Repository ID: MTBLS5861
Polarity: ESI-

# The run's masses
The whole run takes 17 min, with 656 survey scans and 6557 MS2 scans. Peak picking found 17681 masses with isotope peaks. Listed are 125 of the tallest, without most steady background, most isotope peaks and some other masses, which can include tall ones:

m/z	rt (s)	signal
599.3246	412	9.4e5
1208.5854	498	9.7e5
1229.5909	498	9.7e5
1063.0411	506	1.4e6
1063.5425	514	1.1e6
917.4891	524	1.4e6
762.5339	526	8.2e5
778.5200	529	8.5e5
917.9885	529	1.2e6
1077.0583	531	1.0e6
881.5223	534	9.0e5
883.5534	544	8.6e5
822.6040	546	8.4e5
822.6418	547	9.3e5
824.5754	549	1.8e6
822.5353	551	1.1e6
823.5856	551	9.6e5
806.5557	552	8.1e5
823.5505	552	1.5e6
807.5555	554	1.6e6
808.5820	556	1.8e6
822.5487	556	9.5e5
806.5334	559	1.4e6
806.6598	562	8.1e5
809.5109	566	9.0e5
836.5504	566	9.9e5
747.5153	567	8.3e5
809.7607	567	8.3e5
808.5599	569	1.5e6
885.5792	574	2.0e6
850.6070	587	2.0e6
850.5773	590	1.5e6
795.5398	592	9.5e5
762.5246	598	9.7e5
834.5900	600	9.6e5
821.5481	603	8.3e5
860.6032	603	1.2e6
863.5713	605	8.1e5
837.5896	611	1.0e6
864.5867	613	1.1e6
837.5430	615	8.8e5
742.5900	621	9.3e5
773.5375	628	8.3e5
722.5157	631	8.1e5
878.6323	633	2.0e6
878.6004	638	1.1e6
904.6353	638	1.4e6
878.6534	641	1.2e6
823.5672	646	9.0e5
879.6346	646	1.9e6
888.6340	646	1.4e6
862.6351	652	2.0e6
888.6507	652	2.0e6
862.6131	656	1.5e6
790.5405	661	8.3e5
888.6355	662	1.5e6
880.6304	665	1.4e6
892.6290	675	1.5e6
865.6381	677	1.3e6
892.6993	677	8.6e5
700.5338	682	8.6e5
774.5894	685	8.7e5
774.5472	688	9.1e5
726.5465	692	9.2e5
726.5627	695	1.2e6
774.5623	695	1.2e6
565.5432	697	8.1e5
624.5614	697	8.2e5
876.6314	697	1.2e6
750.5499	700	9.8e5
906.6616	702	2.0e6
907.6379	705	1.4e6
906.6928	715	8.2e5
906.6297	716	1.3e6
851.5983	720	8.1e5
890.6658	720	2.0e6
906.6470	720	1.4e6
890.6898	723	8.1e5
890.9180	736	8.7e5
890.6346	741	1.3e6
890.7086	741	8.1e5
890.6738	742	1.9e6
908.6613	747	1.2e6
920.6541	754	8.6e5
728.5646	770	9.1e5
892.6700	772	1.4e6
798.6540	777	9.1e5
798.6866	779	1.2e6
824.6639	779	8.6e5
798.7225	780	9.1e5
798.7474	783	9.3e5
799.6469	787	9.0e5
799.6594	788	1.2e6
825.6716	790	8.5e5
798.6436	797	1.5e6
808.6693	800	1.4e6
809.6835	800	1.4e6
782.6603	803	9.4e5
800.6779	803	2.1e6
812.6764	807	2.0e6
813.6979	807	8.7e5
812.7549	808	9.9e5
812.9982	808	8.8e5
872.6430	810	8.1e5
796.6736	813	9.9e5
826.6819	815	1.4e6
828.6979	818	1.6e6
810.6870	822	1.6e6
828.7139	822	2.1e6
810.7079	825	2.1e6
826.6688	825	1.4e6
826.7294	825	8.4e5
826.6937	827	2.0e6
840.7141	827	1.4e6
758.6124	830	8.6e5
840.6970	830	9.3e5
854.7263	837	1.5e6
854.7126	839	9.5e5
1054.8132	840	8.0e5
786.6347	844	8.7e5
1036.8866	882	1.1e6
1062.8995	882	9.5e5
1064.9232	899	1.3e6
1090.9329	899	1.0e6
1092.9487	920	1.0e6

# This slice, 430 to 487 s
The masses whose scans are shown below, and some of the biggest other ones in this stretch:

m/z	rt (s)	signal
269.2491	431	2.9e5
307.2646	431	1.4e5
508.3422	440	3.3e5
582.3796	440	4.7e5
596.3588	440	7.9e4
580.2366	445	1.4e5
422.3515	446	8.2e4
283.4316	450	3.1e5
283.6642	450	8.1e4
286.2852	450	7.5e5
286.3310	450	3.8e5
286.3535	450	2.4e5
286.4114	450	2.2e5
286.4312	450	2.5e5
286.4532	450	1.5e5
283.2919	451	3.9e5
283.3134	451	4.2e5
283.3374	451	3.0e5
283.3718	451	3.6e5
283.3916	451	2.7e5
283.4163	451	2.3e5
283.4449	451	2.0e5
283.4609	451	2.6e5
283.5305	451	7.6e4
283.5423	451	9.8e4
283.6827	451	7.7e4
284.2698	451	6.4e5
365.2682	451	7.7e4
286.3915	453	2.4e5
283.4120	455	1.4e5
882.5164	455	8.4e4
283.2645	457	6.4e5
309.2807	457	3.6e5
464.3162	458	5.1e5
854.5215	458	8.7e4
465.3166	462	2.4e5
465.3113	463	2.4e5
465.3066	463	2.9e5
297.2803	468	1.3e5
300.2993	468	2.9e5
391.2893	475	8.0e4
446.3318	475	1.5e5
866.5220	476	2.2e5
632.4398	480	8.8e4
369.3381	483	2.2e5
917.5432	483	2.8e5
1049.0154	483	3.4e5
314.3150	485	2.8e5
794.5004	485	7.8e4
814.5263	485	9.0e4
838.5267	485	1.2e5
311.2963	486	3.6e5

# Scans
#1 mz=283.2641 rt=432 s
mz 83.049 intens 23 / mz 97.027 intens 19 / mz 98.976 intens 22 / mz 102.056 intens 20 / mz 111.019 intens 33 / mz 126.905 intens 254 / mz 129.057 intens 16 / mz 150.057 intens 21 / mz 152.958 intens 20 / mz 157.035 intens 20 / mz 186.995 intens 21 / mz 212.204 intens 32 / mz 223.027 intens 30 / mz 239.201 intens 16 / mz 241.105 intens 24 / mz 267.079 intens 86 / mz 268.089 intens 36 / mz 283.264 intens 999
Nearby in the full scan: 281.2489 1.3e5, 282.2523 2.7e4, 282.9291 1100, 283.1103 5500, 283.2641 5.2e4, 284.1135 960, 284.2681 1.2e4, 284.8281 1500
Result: Not annotated.

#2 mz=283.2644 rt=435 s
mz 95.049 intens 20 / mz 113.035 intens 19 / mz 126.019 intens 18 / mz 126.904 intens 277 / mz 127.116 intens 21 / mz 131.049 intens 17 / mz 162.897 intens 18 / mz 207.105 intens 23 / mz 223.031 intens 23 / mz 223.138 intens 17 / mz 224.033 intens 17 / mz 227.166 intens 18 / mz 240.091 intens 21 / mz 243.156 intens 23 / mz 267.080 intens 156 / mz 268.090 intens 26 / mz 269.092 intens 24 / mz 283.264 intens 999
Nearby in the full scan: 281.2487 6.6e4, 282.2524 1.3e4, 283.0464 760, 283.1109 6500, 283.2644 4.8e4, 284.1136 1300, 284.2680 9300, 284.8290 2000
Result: The ion is C18H35O2-. A better scan would help confirm this.

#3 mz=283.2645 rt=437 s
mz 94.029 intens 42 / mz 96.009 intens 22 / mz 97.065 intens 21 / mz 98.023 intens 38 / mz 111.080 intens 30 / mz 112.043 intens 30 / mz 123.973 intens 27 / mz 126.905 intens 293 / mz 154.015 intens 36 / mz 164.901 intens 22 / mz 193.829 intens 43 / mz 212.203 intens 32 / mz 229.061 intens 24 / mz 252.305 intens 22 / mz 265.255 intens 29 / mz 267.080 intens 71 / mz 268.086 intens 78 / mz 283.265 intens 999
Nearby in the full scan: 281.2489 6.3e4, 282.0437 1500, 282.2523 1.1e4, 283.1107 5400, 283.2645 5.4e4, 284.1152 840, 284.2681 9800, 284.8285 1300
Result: The ion is C18H35O2-. A better scan would help confirm this.

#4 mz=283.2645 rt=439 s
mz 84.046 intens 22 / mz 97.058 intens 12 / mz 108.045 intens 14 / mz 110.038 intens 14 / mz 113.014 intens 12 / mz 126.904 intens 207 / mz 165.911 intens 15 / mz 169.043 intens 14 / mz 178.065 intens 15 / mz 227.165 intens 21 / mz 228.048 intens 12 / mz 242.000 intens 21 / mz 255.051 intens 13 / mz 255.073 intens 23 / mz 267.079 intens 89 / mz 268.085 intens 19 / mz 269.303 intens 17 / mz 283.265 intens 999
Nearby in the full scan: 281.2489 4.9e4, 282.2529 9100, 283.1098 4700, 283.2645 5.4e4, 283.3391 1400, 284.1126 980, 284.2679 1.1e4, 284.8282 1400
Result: The ion is C18H35O2-. A better scan would help confirm this.

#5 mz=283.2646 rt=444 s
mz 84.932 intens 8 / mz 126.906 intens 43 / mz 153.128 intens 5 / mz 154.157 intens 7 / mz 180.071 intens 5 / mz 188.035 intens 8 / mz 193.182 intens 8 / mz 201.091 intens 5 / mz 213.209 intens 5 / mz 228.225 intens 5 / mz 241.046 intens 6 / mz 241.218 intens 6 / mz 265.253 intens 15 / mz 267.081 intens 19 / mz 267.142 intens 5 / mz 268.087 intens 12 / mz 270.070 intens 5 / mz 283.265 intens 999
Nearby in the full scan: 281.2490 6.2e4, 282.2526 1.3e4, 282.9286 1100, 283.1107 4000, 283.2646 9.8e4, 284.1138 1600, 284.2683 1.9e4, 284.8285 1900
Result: The ion is C18H35O2-. A better scan would help confirm this.

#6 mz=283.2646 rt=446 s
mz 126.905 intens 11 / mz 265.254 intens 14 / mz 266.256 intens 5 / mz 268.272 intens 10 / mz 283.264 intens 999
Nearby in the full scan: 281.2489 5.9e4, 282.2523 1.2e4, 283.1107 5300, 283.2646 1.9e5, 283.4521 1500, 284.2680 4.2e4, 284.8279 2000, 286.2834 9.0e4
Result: Tentatively the lipid FA 18:0 (C18H36O2, [M-H]-).

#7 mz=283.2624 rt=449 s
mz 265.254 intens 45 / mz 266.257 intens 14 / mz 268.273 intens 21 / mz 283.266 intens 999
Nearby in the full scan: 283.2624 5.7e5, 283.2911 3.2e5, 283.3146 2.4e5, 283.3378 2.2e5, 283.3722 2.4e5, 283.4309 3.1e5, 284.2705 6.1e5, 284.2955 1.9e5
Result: Tentative composition C18H35O2-. Estimated probability 0.63. The spectrum may be mixed.
Annotated peaks: 283.266 = C18H35O2- (precursor); 265.254 = C18H33O-

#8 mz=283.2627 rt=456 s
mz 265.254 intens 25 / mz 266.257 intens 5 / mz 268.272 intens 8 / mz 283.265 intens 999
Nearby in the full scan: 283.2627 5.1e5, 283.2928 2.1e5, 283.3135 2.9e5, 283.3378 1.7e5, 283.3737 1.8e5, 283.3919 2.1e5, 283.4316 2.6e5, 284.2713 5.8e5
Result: Tentative composition C18H35O2-. Estimated probability 0.63. The spectrum may be mixed.
Annotated peaks: 283.265 = C18H35O2- (precursor); 265.254 = C18H33O-

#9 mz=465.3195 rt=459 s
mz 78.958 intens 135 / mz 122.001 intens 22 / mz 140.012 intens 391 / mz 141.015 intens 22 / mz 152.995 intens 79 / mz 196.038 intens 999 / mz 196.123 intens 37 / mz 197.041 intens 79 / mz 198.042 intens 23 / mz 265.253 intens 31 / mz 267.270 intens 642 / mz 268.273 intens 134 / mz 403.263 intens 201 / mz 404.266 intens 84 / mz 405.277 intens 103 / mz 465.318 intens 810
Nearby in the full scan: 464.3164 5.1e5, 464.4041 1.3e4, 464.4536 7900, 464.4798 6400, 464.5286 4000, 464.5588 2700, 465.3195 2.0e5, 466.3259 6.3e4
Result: Tentatively the lipid LPE O-18:1 (C23H48NO6P, [M-H]-). What was isolated is the M+1 isotope of that ion. Estimated probability 0.57.

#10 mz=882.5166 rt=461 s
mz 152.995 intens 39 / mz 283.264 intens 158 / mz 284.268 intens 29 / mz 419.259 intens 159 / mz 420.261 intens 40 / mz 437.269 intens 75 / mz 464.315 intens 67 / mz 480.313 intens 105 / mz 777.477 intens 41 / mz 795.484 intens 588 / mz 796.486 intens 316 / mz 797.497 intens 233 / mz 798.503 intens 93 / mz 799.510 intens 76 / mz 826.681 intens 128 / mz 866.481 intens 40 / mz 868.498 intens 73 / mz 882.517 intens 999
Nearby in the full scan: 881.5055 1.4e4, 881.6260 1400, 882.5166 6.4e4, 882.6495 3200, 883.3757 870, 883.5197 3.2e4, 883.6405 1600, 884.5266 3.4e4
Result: Tentative composition C46H77NO13P-. Estimated probability 0.56.
Annotated peaks: 882.517 = C46H77NO13P- (precursor); 868.498 = C45H75NO13P-; 866.481 = C45H73NO13P-; 799.510 = C43H76O11P-; 797.497 = C43H74O11P-; 283.264 = C18H35O2-; 152.995 = C3H6O5P-

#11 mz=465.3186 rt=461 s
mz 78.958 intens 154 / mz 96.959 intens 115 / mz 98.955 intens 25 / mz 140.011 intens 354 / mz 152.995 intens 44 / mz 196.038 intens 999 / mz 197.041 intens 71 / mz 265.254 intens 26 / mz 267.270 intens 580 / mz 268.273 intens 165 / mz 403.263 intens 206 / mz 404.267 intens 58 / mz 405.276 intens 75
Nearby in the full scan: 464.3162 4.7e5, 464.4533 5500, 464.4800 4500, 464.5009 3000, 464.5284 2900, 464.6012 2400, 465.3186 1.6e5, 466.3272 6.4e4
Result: Tentatively the lipid LPE O-18:1 (C23H48NO6P, [M-H]-). What was isolated is the M+1 isotope of that ion. Estimated probability 0.52.

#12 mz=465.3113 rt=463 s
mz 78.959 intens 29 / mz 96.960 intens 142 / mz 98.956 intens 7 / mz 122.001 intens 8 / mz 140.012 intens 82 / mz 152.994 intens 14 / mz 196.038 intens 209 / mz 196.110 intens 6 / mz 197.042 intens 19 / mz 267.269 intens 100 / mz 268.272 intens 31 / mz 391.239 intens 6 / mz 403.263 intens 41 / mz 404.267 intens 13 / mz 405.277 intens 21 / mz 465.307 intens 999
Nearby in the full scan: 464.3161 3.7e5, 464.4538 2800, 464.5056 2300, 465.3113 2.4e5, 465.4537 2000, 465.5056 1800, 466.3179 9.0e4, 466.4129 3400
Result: Tentative composition C27H45O4S-. Estimated probability 0.76. Likely class: Steroids and steroid derivatives.
Annotated peaks: 465.307 = C27H45O4S- (precursor); 267.269 = C18H35O-; 96.960 = HO4S-

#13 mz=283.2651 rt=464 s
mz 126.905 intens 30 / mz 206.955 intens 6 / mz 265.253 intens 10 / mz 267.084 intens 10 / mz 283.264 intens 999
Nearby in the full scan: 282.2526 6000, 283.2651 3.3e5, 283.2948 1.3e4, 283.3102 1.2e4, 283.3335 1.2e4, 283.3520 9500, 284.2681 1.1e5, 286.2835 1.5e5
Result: Tentative composition C18H35O2-.

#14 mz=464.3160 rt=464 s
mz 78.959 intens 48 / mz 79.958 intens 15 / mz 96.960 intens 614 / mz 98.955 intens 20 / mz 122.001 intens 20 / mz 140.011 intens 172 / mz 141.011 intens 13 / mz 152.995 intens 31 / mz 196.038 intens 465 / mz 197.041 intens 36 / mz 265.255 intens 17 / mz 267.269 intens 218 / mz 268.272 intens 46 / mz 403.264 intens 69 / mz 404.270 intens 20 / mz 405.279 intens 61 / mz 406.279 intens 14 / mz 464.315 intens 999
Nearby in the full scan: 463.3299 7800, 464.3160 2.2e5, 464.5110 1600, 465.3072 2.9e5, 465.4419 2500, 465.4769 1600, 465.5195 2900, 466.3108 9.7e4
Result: The ion is C23H47NO6P-. Estimated probability 0.98. Likely class: Glycerophospholipids. A better scan would help confirm this.
Annotated peaks: 464.315 = C23H47NO6P- (precursor); 405.279 = C21H42O5P-; 403.264 = C21H40O5P-; 267.269 = C18H35O-; 196.038 = C5H11NO5P-; 152.995 = C3H6O5P-; 140.011 = C2H7NO4P-; 78.959 = O3P-

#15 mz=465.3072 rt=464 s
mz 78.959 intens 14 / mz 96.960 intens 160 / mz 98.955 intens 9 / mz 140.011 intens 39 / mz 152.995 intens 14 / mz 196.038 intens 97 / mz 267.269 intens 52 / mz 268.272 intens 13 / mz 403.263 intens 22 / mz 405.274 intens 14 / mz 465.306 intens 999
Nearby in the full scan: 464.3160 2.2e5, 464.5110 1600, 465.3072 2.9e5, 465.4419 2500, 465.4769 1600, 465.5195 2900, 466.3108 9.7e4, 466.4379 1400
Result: [M-H]- of C27H46O4S; a weak lead is cholesterol sulfate, CC(C)CCCC(C)C1CCC2C3CC=C4CC(OS(=O)(=O)O)CCC4(C)C3CCC12C or something close to it. Estimated probability 0.64.
Annotated peaks: 465.306 = C27H45O4S- (precursor); 267.269 = C18H35O-; 96.960 = HO4S-
Structure candidates for C27H46O4S [M-H]-, most likely first: 0.25 cholesterol sulfate, CC(C)CCCC(C)C1CCC2C3CC=C4CC(OS(=O)(=O)O)CCC4(C)C3CCC12C; 0.75 other

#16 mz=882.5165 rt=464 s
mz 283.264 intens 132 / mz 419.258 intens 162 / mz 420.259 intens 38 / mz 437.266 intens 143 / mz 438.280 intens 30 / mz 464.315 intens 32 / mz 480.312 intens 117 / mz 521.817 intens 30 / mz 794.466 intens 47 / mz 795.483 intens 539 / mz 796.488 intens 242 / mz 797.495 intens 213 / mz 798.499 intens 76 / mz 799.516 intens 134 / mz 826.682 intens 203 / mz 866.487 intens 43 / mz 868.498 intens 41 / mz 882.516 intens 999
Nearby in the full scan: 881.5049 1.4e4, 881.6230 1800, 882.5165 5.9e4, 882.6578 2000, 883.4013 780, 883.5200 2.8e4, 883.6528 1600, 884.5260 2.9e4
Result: Tentative composition C46H77NO13P-. Estimated probability 0.56.
Annotated peaks: 882.516 = C46H77NO13P- (precursor); 868.498 = C45H75NO13P-; 866.487 = C45H73NO13P-; 797.495 = C43H74O11P-; 283.264 = C18H35O2-

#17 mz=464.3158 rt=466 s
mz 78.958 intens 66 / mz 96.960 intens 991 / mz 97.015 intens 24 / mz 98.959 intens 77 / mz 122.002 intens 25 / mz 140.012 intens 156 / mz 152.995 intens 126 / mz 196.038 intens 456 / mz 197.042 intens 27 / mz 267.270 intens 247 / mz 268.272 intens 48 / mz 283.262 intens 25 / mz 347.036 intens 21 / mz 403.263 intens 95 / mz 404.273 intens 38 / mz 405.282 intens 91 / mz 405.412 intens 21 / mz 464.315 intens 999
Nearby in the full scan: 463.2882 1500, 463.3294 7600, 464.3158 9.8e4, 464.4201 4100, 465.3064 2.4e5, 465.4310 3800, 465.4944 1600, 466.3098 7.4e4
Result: The ion is C23H47NO6P-. A better scan would help confirm this.

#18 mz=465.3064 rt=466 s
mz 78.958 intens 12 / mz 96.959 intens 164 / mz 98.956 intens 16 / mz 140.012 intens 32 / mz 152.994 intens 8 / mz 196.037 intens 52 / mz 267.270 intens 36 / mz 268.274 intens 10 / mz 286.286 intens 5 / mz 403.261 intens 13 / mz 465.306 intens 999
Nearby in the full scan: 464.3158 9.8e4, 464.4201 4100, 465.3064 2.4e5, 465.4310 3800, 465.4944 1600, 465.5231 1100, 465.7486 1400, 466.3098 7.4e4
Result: [M-H]- of C27H46O4S; a weak lead is cholesterol sulfate, CC(C)CCCC(C)C1CCC2C3CC=C4CC(OS(=O)(=O)O)CCC4(C)C3CCC12C or something close to it. Estimated probability 0.64. Likely class: Steroids and steroid derivatives.
Annotated peaks: 465.306 = C27H45O4S- (precursor); 267.270 = C18H35O-; 96.959 = HO4S-
Structure candidates for C27H46O4S [M-H]-, most likely first: 0.25 cholesterol sulfate, CC(C)CCCC(C)C1CCC2C3CC=C4CC(OS(=O)(=O)O)CCC4(C)C3CCC12C; 0.75 other

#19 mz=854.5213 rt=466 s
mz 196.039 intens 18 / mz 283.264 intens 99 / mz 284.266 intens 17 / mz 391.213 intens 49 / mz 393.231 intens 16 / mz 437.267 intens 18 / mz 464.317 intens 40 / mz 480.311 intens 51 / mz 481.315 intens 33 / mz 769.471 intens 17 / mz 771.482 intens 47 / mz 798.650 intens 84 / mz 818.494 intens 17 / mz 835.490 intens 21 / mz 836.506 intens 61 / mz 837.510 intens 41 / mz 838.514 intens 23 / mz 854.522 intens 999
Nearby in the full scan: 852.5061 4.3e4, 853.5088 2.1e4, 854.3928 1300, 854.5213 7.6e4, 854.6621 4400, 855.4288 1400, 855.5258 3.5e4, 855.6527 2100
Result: Neutral losses: H2O to 836.506, 2 H2O to 818.494.

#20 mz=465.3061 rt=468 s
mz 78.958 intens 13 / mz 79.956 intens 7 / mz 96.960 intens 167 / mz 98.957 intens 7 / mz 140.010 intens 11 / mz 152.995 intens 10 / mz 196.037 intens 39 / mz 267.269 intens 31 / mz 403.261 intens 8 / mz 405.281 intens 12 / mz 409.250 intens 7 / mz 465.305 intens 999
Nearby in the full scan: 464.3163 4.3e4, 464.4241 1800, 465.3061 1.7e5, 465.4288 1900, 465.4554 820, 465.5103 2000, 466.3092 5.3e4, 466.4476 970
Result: [M-H]- of C27H46O4S; a weak lead is cholesterol sulfate, CC(C)CCCC(C)C1CCC2C3CC=C4CC(OS(=O)(=O)O)CCC4(C)C3CCC12C or something close to it. Estimated probability 0.64. Likely class: Steroids and steroid derivatives.
Annotated peaks: 465.305 = C27H45O4S- (precursor); 405.281 = C25H41O2S-; 267.269 = C18H35O-; 96.960 = HO4S-
Structure candidates for C27H46O4S [M-H]-, most likely first: 0.25 cholesterol sulfate, CC(C)CCCC(C)C1CCC2C3CC=C4CC(OS(=O)(=O)O)CCC4(C)C3CCC12C; 0.75 other

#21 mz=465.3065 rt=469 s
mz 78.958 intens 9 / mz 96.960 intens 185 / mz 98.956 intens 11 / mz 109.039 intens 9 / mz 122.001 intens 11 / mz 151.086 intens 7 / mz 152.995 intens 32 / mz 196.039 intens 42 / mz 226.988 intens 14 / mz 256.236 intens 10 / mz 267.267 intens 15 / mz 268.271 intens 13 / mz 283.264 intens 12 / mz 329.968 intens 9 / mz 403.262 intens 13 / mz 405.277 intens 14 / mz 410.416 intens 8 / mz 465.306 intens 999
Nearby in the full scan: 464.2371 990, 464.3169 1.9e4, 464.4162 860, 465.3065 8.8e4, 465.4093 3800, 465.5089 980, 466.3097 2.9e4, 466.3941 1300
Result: Tentative composition C27H45O4S-. Estimated probability 0.66.
Annotated peaks: 465.306 = C27H45O4S- (precursor); 283.264 = C18H35O2-; 96.960 = HO4S-
Structure candidates for C27H46O4S [M-H]-, most likely first: 0.28 cholesterol sulfate, CC(C)CCCC(C)C1CCC2C3CC=C4CC(OS(=O)(=O)O)CCC4(C)C3CCC12C; 0.72 other

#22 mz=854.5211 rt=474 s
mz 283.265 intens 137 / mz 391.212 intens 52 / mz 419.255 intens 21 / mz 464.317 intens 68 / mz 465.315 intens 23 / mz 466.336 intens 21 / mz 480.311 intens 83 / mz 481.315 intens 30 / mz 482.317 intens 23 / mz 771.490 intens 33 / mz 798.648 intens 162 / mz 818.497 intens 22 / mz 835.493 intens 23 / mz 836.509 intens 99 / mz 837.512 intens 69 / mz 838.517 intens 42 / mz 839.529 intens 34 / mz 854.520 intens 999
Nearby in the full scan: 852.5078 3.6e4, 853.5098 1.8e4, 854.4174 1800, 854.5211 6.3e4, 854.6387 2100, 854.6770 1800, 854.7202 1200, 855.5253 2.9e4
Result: Neutral losses: H2O to 836.509, 2 H2O to 818.497.

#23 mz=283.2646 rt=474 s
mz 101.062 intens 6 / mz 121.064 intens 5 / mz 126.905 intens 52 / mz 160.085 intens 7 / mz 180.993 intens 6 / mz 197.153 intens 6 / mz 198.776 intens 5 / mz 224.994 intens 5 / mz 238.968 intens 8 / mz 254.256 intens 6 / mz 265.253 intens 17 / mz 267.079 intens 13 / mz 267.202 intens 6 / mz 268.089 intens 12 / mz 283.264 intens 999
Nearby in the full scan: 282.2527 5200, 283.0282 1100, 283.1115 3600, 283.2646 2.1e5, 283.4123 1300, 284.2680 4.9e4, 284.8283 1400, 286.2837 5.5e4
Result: Neutral losses: H2O to 265.253.

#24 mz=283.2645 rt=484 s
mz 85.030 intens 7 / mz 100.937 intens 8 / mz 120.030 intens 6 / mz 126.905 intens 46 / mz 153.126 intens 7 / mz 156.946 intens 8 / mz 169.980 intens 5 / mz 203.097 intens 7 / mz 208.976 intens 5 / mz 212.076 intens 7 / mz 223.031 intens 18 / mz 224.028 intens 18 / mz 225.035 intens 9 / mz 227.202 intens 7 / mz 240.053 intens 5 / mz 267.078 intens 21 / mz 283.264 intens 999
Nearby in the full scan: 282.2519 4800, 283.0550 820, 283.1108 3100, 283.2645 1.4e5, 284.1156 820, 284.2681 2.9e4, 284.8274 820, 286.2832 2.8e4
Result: Neutral losses: C4H8 to 227.202.

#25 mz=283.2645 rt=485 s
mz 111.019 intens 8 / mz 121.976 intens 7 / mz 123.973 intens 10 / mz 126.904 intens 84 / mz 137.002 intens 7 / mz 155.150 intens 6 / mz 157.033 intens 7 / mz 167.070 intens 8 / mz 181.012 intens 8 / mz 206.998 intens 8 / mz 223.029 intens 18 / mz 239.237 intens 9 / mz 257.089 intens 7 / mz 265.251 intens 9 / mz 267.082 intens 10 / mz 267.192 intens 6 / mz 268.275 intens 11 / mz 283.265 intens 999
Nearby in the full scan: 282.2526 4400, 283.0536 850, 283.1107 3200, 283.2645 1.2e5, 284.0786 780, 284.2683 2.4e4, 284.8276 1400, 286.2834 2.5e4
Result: Neutral losses: H2O to 265.251.

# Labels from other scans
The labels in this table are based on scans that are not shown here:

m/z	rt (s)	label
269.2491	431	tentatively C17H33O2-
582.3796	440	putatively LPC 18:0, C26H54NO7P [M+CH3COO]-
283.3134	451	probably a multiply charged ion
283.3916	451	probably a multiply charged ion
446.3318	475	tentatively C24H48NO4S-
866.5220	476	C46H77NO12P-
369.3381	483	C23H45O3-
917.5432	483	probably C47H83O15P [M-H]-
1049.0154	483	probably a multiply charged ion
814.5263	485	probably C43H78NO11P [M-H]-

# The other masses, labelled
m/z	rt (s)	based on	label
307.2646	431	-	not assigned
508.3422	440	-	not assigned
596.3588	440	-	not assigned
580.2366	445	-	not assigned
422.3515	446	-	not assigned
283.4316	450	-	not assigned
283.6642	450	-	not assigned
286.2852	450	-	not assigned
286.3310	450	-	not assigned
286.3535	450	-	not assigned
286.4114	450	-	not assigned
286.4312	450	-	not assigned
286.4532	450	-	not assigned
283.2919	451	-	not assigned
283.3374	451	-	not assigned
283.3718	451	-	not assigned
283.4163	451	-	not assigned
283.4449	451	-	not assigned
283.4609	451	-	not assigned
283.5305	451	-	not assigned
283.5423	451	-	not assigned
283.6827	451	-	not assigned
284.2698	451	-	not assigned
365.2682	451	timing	probably [M-H+CH3COONa]- of the molecule that gives 283.2645 (tentatively FA 18:0)
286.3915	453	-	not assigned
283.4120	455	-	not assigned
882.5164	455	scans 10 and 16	tentatively C46H77NO13P-
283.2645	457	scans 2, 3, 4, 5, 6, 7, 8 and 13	tentatively FA 18:0, C18H36O2 [M-H]-
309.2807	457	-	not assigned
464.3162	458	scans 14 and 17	probably C23H47NO6P-
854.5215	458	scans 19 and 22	not assigned
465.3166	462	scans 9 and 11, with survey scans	probably an isotope peak of 464.3162
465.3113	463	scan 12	tentatively C27H45O4S-
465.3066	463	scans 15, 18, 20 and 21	tentatively cholesterol sulfate or an isomer, C27H46O4S [M-H]-
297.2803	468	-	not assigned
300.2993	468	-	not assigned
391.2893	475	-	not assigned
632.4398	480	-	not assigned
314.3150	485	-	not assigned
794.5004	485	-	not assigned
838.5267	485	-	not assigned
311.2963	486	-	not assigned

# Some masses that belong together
- At 457 s, 2 masses probably come from one molecule, tentatively FA 18:0 (C18H36O2): 283.2645 [M-H]- and 365.2682 [M-H+CH3COONa]-.